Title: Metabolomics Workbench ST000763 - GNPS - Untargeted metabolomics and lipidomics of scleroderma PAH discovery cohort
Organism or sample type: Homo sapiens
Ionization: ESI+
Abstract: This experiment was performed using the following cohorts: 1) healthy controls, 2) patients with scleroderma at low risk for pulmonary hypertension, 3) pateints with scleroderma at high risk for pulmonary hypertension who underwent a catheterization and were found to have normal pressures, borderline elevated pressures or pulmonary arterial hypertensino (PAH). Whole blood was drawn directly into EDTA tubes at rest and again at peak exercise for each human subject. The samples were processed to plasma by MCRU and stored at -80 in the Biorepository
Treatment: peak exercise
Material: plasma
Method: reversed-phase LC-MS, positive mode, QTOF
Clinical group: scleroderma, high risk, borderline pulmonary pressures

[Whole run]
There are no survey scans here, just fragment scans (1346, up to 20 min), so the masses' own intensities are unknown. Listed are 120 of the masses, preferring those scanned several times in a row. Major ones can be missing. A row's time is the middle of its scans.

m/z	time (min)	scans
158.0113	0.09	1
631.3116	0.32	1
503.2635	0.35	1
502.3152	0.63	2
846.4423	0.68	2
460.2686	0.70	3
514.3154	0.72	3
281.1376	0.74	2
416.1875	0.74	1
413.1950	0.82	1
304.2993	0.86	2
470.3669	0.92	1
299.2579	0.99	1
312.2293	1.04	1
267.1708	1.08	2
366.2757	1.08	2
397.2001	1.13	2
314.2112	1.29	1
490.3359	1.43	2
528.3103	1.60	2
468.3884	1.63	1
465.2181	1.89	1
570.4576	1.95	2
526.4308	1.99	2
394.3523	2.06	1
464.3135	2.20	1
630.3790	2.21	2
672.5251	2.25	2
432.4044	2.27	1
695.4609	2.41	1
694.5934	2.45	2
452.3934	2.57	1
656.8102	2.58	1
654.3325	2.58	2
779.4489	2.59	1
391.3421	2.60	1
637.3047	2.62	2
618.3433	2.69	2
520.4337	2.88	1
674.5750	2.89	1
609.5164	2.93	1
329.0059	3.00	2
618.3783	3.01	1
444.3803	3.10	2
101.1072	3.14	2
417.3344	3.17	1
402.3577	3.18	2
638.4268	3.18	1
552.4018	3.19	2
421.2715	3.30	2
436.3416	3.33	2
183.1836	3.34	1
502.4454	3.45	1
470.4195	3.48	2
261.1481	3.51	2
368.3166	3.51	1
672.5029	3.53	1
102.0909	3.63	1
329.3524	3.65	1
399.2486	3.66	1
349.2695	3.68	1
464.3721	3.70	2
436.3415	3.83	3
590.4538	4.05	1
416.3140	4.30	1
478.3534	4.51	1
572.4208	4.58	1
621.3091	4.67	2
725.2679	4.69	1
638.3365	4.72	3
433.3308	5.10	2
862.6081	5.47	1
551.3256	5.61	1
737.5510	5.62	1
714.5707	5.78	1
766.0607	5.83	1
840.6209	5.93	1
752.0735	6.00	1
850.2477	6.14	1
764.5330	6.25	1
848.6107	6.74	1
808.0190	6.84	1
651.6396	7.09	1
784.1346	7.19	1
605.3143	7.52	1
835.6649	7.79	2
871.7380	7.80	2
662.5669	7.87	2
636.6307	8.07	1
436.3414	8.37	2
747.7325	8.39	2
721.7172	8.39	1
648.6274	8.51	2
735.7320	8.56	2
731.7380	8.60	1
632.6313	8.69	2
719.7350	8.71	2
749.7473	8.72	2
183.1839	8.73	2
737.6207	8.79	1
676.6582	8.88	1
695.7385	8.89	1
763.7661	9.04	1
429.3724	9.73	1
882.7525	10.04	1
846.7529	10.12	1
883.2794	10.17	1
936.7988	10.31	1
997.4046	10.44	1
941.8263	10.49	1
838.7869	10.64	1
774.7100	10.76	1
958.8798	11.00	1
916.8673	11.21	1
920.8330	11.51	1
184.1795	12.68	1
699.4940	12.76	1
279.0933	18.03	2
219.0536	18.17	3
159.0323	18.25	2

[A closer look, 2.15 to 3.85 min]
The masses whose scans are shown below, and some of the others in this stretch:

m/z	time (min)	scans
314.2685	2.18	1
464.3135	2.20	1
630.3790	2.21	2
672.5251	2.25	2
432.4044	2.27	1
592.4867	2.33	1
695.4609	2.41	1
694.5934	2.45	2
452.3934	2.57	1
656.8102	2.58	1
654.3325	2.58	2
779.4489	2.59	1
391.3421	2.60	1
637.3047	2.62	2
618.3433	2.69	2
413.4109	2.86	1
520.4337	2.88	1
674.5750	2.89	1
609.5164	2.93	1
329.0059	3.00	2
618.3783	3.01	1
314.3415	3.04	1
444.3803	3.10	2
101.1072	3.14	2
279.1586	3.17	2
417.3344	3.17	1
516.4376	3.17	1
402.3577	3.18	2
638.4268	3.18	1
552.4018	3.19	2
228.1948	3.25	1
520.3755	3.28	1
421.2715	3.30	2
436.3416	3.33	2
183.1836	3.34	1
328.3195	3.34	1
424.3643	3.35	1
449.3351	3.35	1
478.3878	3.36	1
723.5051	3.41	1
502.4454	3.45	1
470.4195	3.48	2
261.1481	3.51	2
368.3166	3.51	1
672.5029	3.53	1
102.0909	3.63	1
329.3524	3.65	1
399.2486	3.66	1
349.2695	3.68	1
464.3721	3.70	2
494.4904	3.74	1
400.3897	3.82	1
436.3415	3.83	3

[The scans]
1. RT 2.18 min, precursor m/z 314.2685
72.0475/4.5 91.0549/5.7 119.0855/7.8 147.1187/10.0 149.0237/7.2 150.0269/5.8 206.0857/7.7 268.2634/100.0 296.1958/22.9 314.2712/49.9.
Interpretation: Ion C18H36NO3+, likely [M+H]+ of C18H35NO3; structure open. Confidence 0.81.
Assigned peaks:
  91.0549 = C7H7+
  119.0855 = C9H11+
  268.2634 = C17H34NO+
  314.2712 = precursor

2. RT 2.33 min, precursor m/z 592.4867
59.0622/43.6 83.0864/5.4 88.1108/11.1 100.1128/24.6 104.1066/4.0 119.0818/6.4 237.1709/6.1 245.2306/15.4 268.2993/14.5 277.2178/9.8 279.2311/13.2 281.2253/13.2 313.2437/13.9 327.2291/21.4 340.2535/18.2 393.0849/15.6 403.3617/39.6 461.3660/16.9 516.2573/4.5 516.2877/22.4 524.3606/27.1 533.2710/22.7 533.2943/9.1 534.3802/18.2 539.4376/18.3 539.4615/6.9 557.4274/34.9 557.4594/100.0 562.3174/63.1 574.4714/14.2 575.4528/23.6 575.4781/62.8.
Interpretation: Small ions: 119.0818 C4H11N2O2+, 100.1128 C6H14N+, 83.0864 C6H11+.

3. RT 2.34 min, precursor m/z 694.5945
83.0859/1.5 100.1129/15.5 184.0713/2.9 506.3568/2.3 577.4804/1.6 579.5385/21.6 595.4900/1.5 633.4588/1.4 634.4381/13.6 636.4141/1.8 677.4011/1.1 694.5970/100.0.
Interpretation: Small ions: 100.1129 C6H14N+, 83.0859 C6H11+.

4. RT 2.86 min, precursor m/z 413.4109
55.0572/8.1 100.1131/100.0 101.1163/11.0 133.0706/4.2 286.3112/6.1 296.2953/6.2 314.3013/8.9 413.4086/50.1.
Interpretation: Small ions: 100.1131 C6H14N+. Ranked ion formulas (unconfirmed): C25H53N2O2+, score 0.14.

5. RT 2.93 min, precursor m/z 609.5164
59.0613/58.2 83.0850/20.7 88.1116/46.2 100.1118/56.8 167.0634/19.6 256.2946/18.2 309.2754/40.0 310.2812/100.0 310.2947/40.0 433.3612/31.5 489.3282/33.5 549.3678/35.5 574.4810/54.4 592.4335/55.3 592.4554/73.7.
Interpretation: Mass differences fit H2O + NH3 to 574.4810. Small ions: 100.1118 C6H14N+, 88.1116 C5H14N+, 83.0850 C6H11+, 59.0613 C2H7N2+.

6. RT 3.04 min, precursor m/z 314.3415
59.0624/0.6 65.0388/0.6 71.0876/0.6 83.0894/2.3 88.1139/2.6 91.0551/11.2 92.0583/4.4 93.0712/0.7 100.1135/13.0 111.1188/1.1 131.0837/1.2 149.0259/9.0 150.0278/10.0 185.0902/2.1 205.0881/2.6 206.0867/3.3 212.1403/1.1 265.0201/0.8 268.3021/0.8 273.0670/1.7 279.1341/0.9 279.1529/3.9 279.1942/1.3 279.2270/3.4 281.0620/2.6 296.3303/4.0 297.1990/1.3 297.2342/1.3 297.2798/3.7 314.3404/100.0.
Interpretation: Best ion formula, uncertain: C20H44NO+.

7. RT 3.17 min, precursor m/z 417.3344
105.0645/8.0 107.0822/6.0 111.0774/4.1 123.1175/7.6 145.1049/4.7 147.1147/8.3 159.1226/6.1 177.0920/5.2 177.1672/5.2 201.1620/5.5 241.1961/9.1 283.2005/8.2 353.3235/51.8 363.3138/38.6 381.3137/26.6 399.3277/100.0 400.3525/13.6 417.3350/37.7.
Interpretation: Mass differences fit 2 H2O to 381.3137. Small ions: 123.1175 C9H15+.

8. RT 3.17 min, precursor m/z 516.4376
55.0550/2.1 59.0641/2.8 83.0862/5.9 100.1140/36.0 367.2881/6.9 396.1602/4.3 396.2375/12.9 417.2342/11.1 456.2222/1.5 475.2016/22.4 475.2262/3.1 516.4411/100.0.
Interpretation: Small ions: 83.0862 C6H11+, 55.0550 C4H7+.

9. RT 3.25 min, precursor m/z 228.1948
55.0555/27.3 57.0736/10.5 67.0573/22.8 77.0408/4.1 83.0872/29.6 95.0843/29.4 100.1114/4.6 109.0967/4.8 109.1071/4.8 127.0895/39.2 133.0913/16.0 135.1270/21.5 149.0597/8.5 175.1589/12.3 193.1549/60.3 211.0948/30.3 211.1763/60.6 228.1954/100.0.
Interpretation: The ion is C13H26NO2+. A better scan would help confirm this.

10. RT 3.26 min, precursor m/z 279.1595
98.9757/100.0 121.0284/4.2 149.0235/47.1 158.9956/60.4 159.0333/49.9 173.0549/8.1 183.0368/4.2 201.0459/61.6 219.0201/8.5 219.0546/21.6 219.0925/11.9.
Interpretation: Probably not a sample metabolite as such: calcium adduct ion, CaC10H27N2O4+. Confidence 0.73.

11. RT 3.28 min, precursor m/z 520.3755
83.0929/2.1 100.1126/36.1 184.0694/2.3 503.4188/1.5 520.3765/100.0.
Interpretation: Best ion formula, uncertain: C27H55NO6P+. Confidence 0.67. Likely class: Glycerophospholipids.
Assigned peaks:
  100.1126 = C6H14N+
  520.3765 = precursor

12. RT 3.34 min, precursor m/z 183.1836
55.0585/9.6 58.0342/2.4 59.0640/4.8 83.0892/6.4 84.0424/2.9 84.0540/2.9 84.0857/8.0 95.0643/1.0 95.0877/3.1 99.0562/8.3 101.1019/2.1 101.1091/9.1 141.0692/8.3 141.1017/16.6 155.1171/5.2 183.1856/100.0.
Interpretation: Not annotated.

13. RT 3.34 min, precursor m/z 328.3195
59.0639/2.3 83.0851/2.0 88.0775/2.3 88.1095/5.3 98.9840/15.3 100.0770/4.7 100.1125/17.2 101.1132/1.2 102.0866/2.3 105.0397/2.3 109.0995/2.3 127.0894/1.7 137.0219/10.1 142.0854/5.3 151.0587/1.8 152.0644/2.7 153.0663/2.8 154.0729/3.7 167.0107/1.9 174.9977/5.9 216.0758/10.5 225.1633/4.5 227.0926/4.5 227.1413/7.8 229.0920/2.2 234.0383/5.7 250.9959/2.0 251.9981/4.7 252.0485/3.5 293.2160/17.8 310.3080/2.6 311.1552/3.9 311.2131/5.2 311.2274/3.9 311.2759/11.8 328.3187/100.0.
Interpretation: Small ions: 100.1125 C6H14N+, 83.0851 C6H11+.

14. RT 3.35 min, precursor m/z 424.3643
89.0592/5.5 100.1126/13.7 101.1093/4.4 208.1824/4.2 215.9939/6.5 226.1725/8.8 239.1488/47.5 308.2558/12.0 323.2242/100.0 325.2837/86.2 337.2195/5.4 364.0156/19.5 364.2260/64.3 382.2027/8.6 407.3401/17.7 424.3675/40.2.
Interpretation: Mass differences fit NH3 to 407.3401. Small ions: 100.1126 C6H14N+, 89.0592 C4H9O2+.

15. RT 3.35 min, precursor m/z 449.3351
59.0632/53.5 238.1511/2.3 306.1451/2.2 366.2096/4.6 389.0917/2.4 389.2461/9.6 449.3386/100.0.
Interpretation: Best ion formula, uncertain: C26H45N2O4+. A better scan would help confirm this.

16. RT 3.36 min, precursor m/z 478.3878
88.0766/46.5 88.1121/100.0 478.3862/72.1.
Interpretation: Ranked ion formulas (unconfirmed): C29H52NO4+, score 0.81. Under C29H52NO4+: assigned product ions: 88.1121 C5H14N+, 88.0766 C4H10NO+.

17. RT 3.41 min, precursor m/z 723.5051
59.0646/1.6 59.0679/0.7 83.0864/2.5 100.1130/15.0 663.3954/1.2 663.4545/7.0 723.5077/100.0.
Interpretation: Small ions: 100.1130 C6H14N+, 83.0864 C6H11+.

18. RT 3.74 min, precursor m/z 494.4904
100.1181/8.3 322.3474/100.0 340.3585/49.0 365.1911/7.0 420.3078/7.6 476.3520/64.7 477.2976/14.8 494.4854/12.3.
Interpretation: Best ion formula, uncertain: C32H64NO2+. Confidence 0.77.
Assigned peaks:
  322.3474 = C22H44N+
  340.3585 = C22H46NO+

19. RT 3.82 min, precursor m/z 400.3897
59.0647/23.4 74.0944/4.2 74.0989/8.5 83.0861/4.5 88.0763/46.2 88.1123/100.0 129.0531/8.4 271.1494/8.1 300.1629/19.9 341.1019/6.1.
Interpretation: Small ions: 88.1123 C5H14N+, 88.0763 C4H10NO+.

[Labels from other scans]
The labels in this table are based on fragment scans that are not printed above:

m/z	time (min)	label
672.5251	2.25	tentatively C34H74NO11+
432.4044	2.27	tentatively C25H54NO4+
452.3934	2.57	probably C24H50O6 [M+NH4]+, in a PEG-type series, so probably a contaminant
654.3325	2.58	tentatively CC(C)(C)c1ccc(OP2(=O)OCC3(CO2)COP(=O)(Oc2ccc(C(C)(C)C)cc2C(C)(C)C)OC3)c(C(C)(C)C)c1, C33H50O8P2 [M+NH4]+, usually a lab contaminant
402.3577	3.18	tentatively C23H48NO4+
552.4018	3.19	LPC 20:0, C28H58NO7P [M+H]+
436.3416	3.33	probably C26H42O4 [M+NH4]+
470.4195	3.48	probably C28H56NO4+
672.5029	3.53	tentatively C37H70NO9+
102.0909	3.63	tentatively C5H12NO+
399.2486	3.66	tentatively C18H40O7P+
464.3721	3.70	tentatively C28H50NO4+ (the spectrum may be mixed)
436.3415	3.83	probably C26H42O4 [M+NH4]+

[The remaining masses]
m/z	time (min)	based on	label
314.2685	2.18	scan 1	probably C18H35NO3 [M+H]+
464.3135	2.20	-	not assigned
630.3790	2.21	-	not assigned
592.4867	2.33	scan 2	not assigned
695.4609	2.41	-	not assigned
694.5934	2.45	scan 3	not assigned
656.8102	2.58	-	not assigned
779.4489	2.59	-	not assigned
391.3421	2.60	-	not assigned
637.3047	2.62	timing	probably [M+H]+ of the molecule that gives 654.3325 (C33H50O8P2), usually a lab contaminant
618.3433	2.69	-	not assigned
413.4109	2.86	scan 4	not assigned
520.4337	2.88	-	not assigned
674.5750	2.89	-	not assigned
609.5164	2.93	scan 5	not assigned
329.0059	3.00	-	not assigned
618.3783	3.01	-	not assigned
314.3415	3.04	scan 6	tentatively C20H44NO+
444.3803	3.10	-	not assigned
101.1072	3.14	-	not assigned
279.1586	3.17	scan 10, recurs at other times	probably a calcium adduct ion (perhaps background, or a peak's tail)
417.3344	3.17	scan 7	not assigned
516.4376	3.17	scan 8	not assigned
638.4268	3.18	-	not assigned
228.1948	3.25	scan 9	probably C13H26NO2+
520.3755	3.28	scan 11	tentatively C27H55NO6P+
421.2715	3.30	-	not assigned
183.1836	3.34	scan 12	not assigned
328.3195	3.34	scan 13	not assigned
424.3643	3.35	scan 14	not assigned
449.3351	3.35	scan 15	tentatively C26H45N2O4+
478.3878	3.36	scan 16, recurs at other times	not assigned (perhaps background, or a peak's tail)
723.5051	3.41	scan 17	not assigned
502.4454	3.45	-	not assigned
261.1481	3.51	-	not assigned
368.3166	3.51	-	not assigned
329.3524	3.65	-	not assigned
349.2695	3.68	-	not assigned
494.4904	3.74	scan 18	tentatively C32H64NO2+
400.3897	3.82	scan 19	not assigned

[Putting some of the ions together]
- At 2.58 min, 2 masses probably come from one molecule, tentatively CC(C)(C)c1ccc(OP2(=O)OCC3(CO2)COP(=O)(Oc2ccc(C(C)(C)C)cc2C(C)(C)C)OC3)c(C(C)(C)C)c1 (C33H50O8P2), usually a lab contaminant: 654.3325 [M+NH4]+ and 637.3047 [M+H]+.